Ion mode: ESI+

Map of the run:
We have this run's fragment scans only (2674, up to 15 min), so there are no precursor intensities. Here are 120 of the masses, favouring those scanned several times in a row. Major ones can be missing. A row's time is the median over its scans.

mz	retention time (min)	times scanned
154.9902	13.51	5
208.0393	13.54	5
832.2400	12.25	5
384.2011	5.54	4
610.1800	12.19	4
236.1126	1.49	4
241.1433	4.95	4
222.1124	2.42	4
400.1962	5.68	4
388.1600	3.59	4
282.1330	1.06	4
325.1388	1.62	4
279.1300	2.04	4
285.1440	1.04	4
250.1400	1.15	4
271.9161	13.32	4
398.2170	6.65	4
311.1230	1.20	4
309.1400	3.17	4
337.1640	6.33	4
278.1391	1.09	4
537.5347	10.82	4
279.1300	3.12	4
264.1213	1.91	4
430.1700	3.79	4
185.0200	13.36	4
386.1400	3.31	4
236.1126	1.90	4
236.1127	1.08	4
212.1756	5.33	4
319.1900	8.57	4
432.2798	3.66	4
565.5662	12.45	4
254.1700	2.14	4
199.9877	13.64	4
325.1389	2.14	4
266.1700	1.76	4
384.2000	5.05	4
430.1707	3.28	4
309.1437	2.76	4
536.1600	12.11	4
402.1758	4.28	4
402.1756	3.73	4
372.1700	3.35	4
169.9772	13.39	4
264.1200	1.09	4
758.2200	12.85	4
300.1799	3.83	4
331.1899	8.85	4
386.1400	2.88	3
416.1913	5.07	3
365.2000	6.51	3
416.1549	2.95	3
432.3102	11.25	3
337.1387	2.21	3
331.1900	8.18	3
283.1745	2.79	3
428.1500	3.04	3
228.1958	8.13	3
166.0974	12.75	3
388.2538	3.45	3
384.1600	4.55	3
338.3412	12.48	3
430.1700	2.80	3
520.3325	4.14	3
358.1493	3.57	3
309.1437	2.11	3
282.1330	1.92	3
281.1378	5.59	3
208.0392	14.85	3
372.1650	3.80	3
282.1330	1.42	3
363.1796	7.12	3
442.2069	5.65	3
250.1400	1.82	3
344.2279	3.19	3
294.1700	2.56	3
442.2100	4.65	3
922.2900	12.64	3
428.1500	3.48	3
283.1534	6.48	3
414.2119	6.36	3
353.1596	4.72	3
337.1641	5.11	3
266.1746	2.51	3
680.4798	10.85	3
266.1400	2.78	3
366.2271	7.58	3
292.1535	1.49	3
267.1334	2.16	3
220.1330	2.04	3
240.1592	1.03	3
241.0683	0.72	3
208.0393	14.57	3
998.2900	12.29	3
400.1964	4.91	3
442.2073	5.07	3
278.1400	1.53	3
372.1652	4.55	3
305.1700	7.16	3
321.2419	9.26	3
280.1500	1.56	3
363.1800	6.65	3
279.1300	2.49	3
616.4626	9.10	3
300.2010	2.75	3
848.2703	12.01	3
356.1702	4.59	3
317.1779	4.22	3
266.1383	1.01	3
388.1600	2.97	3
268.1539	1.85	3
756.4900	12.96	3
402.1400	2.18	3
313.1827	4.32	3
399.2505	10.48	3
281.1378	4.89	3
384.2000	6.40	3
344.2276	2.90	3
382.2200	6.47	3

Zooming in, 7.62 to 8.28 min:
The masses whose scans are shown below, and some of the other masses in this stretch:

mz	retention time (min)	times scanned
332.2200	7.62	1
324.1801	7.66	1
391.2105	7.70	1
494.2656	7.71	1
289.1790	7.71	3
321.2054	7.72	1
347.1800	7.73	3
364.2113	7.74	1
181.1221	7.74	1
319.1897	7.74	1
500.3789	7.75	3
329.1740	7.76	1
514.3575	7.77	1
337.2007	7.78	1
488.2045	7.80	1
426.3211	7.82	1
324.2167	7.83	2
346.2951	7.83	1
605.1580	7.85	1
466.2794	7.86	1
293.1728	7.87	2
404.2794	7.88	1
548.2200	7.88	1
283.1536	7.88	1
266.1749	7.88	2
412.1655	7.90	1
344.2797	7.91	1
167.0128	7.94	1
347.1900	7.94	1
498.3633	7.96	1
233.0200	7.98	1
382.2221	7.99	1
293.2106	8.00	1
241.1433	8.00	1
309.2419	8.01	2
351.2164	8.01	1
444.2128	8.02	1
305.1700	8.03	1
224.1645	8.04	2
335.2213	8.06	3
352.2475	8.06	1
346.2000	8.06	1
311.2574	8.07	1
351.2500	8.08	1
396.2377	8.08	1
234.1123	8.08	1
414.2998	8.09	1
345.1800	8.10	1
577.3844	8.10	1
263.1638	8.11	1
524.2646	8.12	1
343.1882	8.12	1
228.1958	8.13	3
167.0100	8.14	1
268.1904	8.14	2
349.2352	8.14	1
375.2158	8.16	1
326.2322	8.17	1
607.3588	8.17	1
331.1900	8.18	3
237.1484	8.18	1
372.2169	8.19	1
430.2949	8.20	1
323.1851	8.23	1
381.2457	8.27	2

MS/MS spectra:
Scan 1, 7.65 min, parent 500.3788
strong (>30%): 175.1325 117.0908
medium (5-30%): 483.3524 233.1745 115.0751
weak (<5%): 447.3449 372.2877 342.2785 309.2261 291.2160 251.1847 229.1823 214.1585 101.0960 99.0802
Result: [M+NH4]+ of C24H50O9, probably PPG (8), CC(O)COC(C)COC(C)COC(C)COC(C)COC(C)COC(C)COC(C)CO.
Chance of each structure for C24H50O9 [M+NH4]+:
  PPG (8), CC(O)COC(C)COC(C)COC(C)COC(C)COC(C)COC(C)COC(C)CO 0.77
  OCCCOCCCOCCCOCCCOCCCOCCCOCCCOCCCO 0.05
  CC(O)COC(C)COC(C)COC(C)COCC(C)OCC(C)OCC(C)OCC(C)O 0.04
  something else 0.14
Peak assignments:
  m/z 99.0802 C6H11O+
  m/z 115.0751 C6H11O2+
  m/z 117.0908 C6H13O2+
  m/z 175.1325 C9H19O3+
  m/z 233.1745 C12H25O4+
  m/z 483.3524 C24H51O9+ (loss of NH3)

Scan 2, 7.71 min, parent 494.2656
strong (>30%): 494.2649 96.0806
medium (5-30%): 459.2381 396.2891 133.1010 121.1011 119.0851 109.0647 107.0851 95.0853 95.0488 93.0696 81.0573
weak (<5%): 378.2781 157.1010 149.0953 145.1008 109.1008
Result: Precursor loses H3PO4 to 396.2891. Low-mass fragments fit 119.0851 C9H11+, 109.0647 C7H9O+, 107.0851 C8H11+, 96.0806 C6H10N+, 95.0853 C7H11+, 95.0488 C6H7O+, 93.0696 C7H9+. Tentative formulas, best first: C28H36N3O5+, score 0.11.

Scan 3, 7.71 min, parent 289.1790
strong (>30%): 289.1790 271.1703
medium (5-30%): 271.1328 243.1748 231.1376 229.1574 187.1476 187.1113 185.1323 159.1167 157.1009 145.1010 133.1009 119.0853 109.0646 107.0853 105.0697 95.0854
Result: Ion formula C18H25O3+; adduct and structure open.
Peak assignments:
  m/z 95.0854 C7H11+ (loss of C11H14O3)
  m/z 105.0697 C8H9+ (loss of C10H16O3)
  m/z 107.0853 C8H11+ (loss of C10H14O3)
  m/z 109.0646 C7H9O+ (loss of C11H16O2)
  m/z 119.0853 C9H11+ (loss of C9H14O3)
  m/z 157.1009 C12H13+ (loss of C6H12O3)
  m/z 159.1167 C12H15+ (loss of C6H10O3)
  m/z 185.1323 C14H17+ (loss of C4H8O3)
  m/z 187.1113 C13H15O+ (loss of C5H10O2)
  m/z 187.1476 C14H19+ (loss of C4H6O3)
  m/z 229.1574 C16H21O+ (loss of C2H4O2)
  m/z 231.1376 C15H19O2+ (loss of C3H6O)
  m/z 243.1748 C17H23O+ (loss of CH2O2)
  m/z 289.1790 C18H25O3+ (precursor)

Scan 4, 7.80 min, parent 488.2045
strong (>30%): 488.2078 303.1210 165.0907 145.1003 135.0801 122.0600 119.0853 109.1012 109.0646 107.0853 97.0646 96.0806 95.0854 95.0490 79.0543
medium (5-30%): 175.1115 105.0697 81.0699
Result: Low-mass fragments fit 135.0801 C9H11O+, 122.0600 C7H8NO+, 119.0853 C9H11+, 109.1012 C8H13+, 109.0646 C7H9O+, 107.0853 C8H11+, 105.0697 C8H9+, 97.0646 C6H9O+, 96.0806 C6H10N+, 95.0854 C7H11+, 95.0490 C6H7O+, 81.0699 C6H9+, 79.0543 C6H7+. Tentative formulas, best first: C29H30NO6+, score 0.38; C27H31NNaO6+, score 0.19.

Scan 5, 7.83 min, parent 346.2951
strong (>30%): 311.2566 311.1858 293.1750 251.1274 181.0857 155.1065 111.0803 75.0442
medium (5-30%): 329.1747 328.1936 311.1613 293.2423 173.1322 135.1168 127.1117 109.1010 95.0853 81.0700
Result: Tentative composition C19H40NO4+. The call may need more than this one scan.
Peak assignments:
  m/z 75.0442 C3H7O2+
  m/z 81.0700 C6H9+
  m/z 95.0853 C7H11+
  m/z 109.1010 C8H13+
  m/z 111.0803 C7H11O+
  m/z 127.1117 C8H15O+
  m/z 135.1168 C10H15+
  m/z 155.1065 C9H15O2+
  m/z 173.1322 C13H17+
  m/z 311.2566 C19H35O3+ (loss of H2O + NH3)

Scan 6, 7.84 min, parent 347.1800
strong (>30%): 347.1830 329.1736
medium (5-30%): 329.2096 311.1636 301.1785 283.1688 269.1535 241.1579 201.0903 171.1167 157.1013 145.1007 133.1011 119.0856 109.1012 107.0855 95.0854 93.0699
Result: Low-mass fragments fit 171.1167 C13H15+, 157.1013 C12H13+, 119.0856 C9H11+, 109.1012 C8H13+, 107.0855 C8H11+, 95.0854 C7H11+, 93.0699 C7H9+.

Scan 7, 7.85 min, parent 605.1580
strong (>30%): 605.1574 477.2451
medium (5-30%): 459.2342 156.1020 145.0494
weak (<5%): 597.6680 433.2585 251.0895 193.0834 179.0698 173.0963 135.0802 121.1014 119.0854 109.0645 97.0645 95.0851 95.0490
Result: Low-mass fragments fit 156.1020 C8H14NO2+, 145.0494 C6H9O4+.

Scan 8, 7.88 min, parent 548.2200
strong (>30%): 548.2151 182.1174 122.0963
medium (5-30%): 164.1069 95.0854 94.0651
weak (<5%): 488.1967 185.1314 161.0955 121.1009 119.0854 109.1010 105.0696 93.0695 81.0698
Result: Low-mass fragments fit 164.1069 C10H14NO+, 122.0963 C8H12N+, 95.0854 C7H11+, 94.0651 C6H8N+. Tentative formulas, best first: C20H38NO16+, score 0.34.

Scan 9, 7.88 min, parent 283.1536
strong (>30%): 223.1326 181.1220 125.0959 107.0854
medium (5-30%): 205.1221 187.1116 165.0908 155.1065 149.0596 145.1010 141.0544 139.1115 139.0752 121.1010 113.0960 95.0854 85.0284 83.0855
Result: Likely formula C15H22O5 ([M+H]+, ion C15H23O5+).
Peak assignments:
  m/z 83.0855 C6H11+
  m/z 85.0284 C4H5O2+ (loss of C11H18O3)
  m/z 95.0854 C7H11+ (loss of C8H12O5)
  m/z 107.0854 C8H11+ (loss of C7H12O5)
  m/z 113.0960 C7H13O+ (loss of C8H10O4)
  m/z 125.0959 C8H13O+ (loss of C7H10O4)
  m/z 139.0752 C8H11O2+ (loss of C7H12O3)
  m/z 139.1115 C9H15O+ (loss of C6H8O4)
  m/z 141.0544 C7H9O3+ (loss of C8H14O2)
  m/z 149.0596 C9H9O2+ (loss of C6H14O3)
  m/z 155.1065 C9H15O2+ (loss of C6H8O3)
  m/z 165.0908 C10H13O2+ (loss of C5H10O3)
  m/z 181.1220 C11H17O2+ (loss of C4H6O3)
  m/z 187.1116 C13H15O+
  m/z 205.1221 C13H17O2+ (loss of C2H6O3)
  m/z 223.1326 C13H19O3+ (loss of C2H4O2)

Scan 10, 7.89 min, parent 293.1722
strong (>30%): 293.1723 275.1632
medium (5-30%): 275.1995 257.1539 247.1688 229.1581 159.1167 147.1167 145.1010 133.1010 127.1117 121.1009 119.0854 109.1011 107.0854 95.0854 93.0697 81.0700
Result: Tentative composition C15H26NaO4+. The call may need more than this one scan.
Peak assignments:
  m/z 81.0700 C6H9+
  m/z 93.0697 C7H9+
  m/z 95.0854 C7H11+ (loss of C8H15NaO4)
  m/z 107.0854 C8H11+ (loss of C7H15NaO4)
  m/z 109.1011 C8H13+ (loss of C7H13NaO4)
  m/z 119.0854 C9H11+
  m/z 127.1117 C8H15O+ (loss of C7H11NaO3)
  m/z 147.1167 C11H15+
  m/z 159.1167 C12H15+
  m/z 293.1723 C15H26NaO4+ (precursor)

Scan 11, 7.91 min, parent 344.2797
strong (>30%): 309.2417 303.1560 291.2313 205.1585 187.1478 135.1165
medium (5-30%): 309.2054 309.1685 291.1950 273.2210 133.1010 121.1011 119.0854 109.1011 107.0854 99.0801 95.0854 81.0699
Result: Likely formula C19H34O4 ([M+NH4]+, ion C19H38NO4+).
Peak assignments:
  m/z 81.0699 C6H9+
  m/z 95.0854 C7H11+
  m/z 99.0801 C6H11O+
  m/z 107.0854 C8H11+
  m/z 109.1011 C8H13+
  m/z 119.0854 C9H11+
  m/z 135.1165 C10H15+
  m/z 187.1478 C14H19+
  m/z 273.2210 C19H29O+
  m/z 291.2313 C19H31O2+ (loss of 2 H2O + NH3)
  m/z 309.2417 C19H33O3+ (loss of H2O + NH3)

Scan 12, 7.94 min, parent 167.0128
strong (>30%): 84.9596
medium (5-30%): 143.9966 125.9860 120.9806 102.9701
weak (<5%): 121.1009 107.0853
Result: Reads as inorganic or metal-containing ion.

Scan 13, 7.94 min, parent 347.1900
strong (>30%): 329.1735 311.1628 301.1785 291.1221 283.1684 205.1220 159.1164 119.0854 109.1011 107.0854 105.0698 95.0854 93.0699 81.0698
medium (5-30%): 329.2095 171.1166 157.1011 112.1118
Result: Probably not a sample metabolite as such: calcium adduct ion, CaC16H34NO2Cl+.

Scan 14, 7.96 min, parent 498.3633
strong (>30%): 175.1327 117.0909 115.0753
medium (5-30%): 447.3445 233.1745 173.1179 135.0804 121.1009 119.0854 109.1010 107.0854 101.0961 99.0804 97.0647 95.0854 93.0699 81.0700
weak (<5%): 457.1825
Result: Likely formula C24H48O9 ([M+NH4]+, ion C24H52NO9+).
Peak assignments:
  m/z 81.0700 C6H9+
  m/z 93.0699 C7H9+
  m/z 95.0854 C7H11+
  m/z 97.0647 C6H9O+
  m/z 99.0804 C6H11O+
  m/z 101.0961 C6H13O+
  m/z 107.0854 C8H11+
  m/z 109.1010 C8H13+
  m/z 115.0753 C6H11O2+
  m/z 117.0909 C6H13O2+
  m/z 119.0854 C9H11+
  m/z 135.0804 C9H11O+
  m/z 173.1179 C9H17O3+
  m/z 175.1327 C9H19O3+
  m/z 233.1745 C12H25O4+

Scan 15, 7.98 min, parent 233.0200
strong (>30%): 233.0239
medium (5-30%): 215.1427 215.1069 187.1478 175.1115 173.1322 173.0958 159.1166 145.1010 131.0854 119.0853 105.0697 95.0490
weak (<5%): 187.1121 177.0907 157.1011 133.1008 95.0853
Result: Low-mass fragments fit 95.0490 C6H7O+.

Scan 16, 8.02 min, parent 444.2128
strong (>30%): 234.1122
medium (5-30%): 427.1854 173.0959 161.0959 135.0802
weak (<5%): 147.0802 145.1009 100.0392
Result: [M+NH4]+ of C23H26N2O6, probably CC(C)(c1ccc(OCC2CNC(=O)O2)cc1)c1ccc(OCC2CNC(=O)O2)cc1. Class: Benzene and substituted derivatives.
Chance of each structure for C23H26N2O6 [M+NH4]+:
  CC(C)(c1ccc(OCC2CNC(=O)O2)cc1)c1ccc(OCC2CNC(=O)O2)cc1 0.73
  something else 0.27
Peak assignments:
  m/z 135.0802 C9H11O+
  m/z 147.0802 C10H11O+
  m/z 161.0959 C11H13O+
  m/z 173.0959 C12H13O+
  m/z 234.1122 C13H16NO3+
  m/z 427.1854 C23H27N2O6+ (loss of NH3)

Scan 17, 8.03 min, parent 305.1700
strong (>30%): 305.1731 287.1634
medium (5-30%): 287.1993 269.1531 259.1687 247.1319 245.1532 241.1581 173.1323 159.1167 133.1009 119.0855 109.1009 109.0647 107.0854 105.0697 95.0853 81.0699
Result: Probably not a sample metabolite as such: calcium adduct ion, CaC13H31NO2S+.

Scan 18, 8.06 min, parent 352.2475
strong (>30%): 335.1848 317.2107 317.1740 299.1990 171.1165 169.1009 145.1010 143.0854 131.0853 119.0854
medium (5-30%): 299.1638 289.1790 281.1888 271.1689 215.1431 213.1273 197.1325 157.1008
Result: Precursor loses H2O + NH3 to 317.2107. Tentative formulas, best first: C20H34NO4+, score 0.50. Assuming C20H34NO4+: assigned ions: 317.2107 C20H29O3+, 299.1990 C20H27O2+, 289.1790 C18H25O3+, 281.1888 C20H25O+, 271.1689 C18H23O2+, 171.1165 C13H15+, 169.1009 C13H13+, 157.1008 C12H13+, 143.0854 C11H11+, 131.0853 C10H11+, 119.0854 C9H11+. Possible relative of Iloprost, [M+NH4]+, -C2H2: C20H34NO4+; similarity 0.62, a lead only.

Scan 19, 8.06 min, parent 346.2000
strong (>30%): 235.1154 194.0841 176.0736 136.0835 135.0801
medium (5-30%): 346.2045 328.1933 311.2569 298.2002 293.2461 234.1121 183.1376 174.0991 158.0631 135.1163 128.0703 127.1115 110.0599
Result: Low-mass fragments fit 135.1163 C10H15+, 135.0801 C9H11O+, 128.0703 C6H10NO2+, 127.1115 C8H15O+, 110.0599 C6H8NO+.

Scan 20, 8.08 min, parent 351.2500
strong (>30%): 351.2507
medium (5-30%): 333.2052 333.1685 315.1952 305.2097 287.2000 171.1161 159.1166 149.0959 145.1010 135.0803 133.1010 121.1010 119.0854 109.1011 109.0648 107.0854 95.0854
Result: Low-mass fragments fit 149.0959 C10H13O+, 135.0803 C9H11O+, 119.0854 C9H11+, 109.1011 C8H13+, 109.0648 C7H9O+, 107.0854 C8H11+, 95.0854 C7H11+.

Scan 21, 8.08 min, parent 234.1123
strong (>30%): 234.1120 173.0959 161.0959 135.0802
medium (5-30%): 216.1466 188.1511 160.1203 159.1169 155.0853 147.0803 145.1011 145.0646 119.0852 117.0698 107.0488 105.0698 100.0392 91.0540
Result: Ion formula C13H16NO3+; adduct and structure open. Class: Phenol ethers.
Peak assignments:
  m/z 91.0540 C7H7+ (loss of C6H9NO3)
  m/z 100.0392 C4H6NO2+ (loss of C9H10O)
  m/z 105.0698 C8H9+ (loss of C5H7NO3)
  m/z 107.0488 C7H7O+ (loss of C6H9NO2)
  m/z 117.0698 C9H9+ (loss of C4H7NO3)
  m/z 119.0852 C9H11+ (loss of C4H5NO3)
  m/z 135.0802 C9H11O+ (loss of C4H5NO2)
  m/z 145.0646 C10H9O+ (loss of C3H7NO2)
  m/z 147.0803 C10H11O+ (loss of C3H5NO2)
  m/z 155.0853 C12H11+ (loss of CH5NO3)
  m/z 159.1169 C12H15+ (loss of CHNO3)
  m/z 161.0959 C11H13O+ (loss of C2H3NO2)
  m/z 173.0959 C12H13O+ (loss of CH3NO2)
  m/z 234.1120 C13H16NO3+ (precursor)

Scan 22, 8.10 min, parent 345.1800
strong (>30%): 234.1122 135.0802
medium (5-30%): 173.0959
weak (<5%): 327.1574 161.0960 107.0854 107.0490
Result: Ion formula C19H25N2O4+; adduct and structure open.
Peak assignments:
  m/z 107.0490 C7H7O+
  m/z 135.0802 C9H11O+
  m/z 173.0959 C12H13O+ (loss of C7H12N2O3)
  m/z 234.1122 C13H16NO3+ (loss of C6H9NO)

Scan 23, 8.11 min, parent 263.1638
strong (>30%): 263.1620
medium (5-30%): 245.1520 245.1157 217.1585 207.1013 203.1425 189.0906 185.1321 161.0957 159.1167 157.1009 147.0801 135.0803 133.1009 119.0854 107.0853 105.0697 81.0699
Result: Precursor loses H2O to 245.1520, CH2O2 to 217.1585, C4H8 to 207.1013, C2H4O2 to 203.1425. Low-mass fragments fit 159.1167 C12H15+, 157.1009 C12H13+, 135.0803 C9H11O+, 119.0854 C9H11+, 107.0853 C8H11+, 105.0697 C8H9+, 81.0699 C6H9+.

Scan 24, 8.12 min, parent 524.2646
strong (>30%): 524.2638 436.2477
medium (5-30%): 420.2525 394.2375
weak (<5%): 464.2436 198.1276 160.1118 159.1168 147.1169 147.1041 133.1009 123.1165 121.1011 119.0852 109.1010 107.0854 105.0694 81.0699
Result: Tentative formulas, best first: C30H38NO7+, score 0.72. Assuming C30H38NO7+: assigned product ions: 464.2436 C28H34NO5+, 436.2477 C27H34NO4+, 420.2525 C27H34NO3+, 394.2375 C25H32NO3+, 198.1276 C14H16N+, 107.0854 C8H11+.

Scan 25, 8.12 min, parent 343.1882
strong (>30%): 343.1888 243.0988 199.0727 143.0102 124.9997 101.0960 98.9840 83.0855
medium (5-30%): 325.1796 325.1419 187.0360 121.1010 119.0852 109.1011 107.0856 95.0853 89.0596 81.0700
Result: [M+H]+ of C14H31O7P; best candidate, uncertain: bis(2-butoxyethyl) 2-hydroxyethyl phosphate, CCCCOCCOP(=O)(OCCO)OCCOCCCC. Class: Organic phosphoric acids and derivatives.
Chance of each structure for C14H31O7P [M+H]+:
  bis(2-butoxyethyl) 2-hydroxyethyl phosphate, CCCCOCCOP(=O)(OCCO)OCCOCCCC 0.61
  CCCCOCCOCCOP(=O)(O)OCCOCCCC (in silico) 0.05
  something else 0.34
Peak assignments:
  m/z 81.0700 C6H9+
  m/z 83.0855 C6H11+
  m/z 89.0596 C4H9O2+
  m/z 95.0853 C7H11+
  m/z 98.9840 H4O4P+
  m/z 101.0960 C6H13O+
  m/z 107.0856 C8H11+
  m/z 109.1011 C8H13+
  m/z 119.0852 C9H11+
  m/z 124.9997 C2H6O4P+
  m/z 143.0102 C2H8O5P+
  m/z 187.0360 C4H12O6P+ (loss of C10H20O)
  m/z 199.0727 C6H16O5P+ (loss of C8H16O2)
  m/z 243.0988 C8H20O6P+ (loss of C6H12O)
  m/z 343.1888 C14H32O7P+ (precursor)

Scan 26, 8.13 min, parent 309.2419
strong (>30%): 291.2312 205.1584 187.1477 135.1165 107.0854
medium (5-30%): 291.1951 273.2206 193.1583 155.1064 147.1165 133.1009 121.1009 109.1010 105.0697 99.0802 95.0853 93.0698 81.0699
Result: Ion formula C19H33O3+; adduct and structure open.
Peak assignments:
  m/z 81.0699 C6H9+
  m/z 93.0698 C7H9+
  m/z 95.0853 C7H11+
  m/z 99.0802 C6H11O+
  m/z 105.0697 C8H9+
  m/z 107.0854 C8H11+
  m/z 109.1010 C8H13+
  m/z 135.1165 C10H15+ (loss of C9H18O3)
  m/z 147.1165 C11H15+ (loss of C8H18O3)
  m/z 155.1064 C9H15O2+ (loss of C10H18O)
  m/z 193.1583 C13H21O+ (loss of C6H12O2)
  m/z 205.1584 C14H21O+ (loss of C5H12O2)
  m/z 273.2206 C19H29O+ (loss of 2 H2O)
  m/z 291.2312 C19H31O2+ (loss of H2O)

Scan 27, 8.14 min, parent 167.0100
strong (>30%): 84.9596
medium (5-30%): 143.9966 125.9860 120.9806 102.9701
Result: Probably not a sample metabolite as such: calcium adduct ion, CaC3H8N2O2Na+.

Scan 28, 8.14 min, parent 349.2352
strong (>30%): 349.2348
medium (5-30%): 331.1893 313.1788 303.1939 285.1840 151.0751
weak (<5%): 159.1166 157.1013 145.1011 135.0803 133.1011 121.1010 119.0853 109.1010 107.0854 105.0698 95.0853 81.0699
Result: Ion formula C21H33O4+; adduct and structure open.
Chance of each structure for C21H32O4 [M+H]+:
  Alfadolone, CC12CC(=O)C3C(CCC4CC(O)CCC43C)C1CCC2C(=O)CO 0.14
  something else 0.86
Peak assignments:
  m/z 81.0699 C6H9+
  m/z 95.0853 C7H11+
  m/z 105.0698 C8H9+
  m/z 107.0854 C8H11+
  m/z 109.1010 C8H13+
  m/z 119.0853 C9H11+
  m/z 135.0803 C9H11O+
  m/z 151.0751 C9H11O2+ (loss of C12H22O2)
  m/z 157.1013 C12H13+ (loss of C9H20O4)
  m/z 159.1166 C12H15+ (loss of C9H18O4)
  m/z 285.1840 C19H25O2+
  m/z 303.1939 C19H27O3+ (loss of C2H6O)
  m/z 349.2348 C21H33O4+ (precursor)

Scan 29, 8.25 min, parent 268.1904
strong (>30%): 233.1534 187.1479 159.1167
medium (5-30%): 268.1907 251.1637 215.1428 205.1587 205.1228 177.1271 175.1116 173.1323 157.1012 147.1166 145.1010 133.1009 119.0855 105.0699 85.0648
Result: Likely formula C15H22O3 ([M+NH4]+, ion C15H26NO3+).
Peak assignments:
  m/z 85.0648 C5H9O+ (loss of C10H17NO2)
  m/z 105.0699 C8H9+ (loss of C7H17NO3)
  m/z 119.0855 C9H11+ (loss of C6H15NO3)
  m/z 147.1166 C11H15+ (loss of C4H11NO3)
  m/z 157.1012 C12H13+
  m/z 159.1167 C12H15+
  m/z 173.1323 C13H17+
  m/z 175.1116 C12H15O+
  m/z 177.1271 C12H17O+ (loss of C3H9NO2)
  m/z 187.1479 C14H19+
  m/z 205.1228 C13H17O2+
  m/z 205.1587 C14H21O+ (loss of CH5NO2)
  m/z 215.1428 C15H19O+ (loss of 2 H2O + NH3)
  m/z 233.1534 C15H21O2+ (loss of H2O + NH3)
  m/z 251.1637 C15H23O3+ (loss of NH3)
  m/z 268.1907 C15H26NO3+ (precursor)

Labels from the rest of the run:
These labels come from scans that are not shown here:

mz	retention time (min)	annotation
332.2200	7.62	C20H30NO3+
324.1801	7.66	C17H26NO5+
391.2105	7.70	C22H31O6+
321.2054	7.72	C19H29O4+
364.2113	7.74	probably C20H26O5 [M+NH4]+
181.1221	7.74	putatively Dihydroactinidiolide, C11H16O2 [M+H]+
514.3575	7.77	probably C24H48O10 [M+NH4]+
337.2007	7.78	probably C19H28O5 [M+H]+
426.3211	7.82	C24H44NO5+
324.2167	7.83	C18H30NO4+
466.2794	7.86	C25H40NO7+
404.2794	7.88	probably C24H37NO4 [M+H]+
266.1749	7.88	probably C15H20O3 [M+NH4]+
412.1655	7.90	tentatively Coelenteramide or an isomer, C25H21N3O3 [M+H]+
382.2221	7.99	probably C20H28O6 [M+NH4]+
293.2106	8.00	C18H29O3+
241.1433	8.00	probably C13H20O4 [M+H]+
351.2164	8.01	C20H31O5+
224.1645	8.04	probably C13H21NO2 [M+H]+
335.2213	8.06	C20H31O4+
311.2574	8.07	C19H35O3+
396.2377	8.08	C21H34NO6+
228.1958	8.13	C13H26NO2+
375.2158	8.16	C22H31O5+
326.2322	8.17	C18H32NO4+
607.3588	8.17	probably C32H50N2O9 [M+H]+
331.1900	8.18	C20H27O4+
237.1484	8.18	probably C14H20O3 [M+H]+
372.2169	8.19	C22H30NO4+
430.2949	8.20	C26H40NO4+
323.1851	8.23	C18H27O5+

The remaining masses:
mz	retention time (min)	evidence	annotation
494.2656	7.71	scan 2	unassigned
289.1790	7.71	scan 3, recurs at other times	C18H25O3+ (perhaps background, or a peak's tail)
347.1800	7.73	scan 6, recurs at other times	unassigned (perhaps background, or a peak's tail)
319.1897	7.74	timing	probably [M+H-H2O]+ of the molecule that gives 337.2007 (C19H28O5)
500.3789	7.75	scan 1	likely PPG (8), C24H50O9 [M+NH4]+, usually a lab contaminant
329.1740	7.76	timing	probably [M+H-H2O]+ of the molecule that gives 364.2113 (C20H26O5)
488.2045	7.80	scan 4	unassigned
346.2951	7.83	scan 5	tentatively C19H40NO4+
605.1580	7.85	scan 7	unassigned
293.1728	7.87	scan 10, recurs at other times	tentatively C15H26NaO4+ (perhaps background, or a peak's tail)
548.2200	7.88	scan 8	unassigned
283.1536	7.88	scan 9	probably C15H22O5 [M+H]+
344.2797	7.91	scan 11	probably C19H34O4 [M+NH4]+
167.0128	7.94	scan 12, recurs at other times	probably an inorganic or metal-containing ion (perhaps background, or a peak's tail)
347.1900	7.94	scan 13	probably a calcium adduct ion
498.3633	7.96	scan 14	probably C24H48O9 [M+NH4]+
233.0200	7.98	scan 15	unassigned
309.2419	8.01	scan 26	C19H33O3+
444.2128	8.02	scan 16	likely CC(C)(c1ccc(OCC2CNC(=O)O2)cc1)c1ccc(OCC2CNC(=O)O2)cc1, C23H26N2O6 [M+NH4]+, usually a lab contaminant
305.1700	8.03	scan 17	probably a calcium adduct ion
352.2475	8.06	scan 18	unassigned
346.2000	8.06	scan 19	unassigned
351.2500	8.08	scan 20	unassigned
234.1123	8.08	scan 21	C13H16NO3+
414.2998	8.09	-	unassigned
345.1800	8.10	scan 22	C19H25N2O4+
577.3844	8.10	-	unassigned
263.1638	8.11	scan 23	unassigned
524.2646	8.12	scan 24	unassigned
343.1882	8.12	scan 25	tentatively bis(2-butoxyethyl) 2-hydroxyethyl phosphate, C14H31O7P [M+H]+, usually a lab contaminant
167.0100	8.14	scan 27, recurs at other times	probably a calcium adduct ion (perhaps background, or a peak's tail)
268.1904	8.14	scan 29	probably C15H22O3 [M+NH4]+
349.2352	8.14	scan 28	C21H33O4+
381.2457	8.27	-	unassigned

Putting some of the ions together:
- At 7.74 min, 2 masses probably come from one molecule, C20H26O5: 364.2113 [M+NH4]+ and 329.1740 [M+H-H2O]+.
- At 7.78 min, 2 masses probably come from one molecule, C19H28O5: 337.2007 [M+H]+ and 319.1897 [M+H-H2O]+.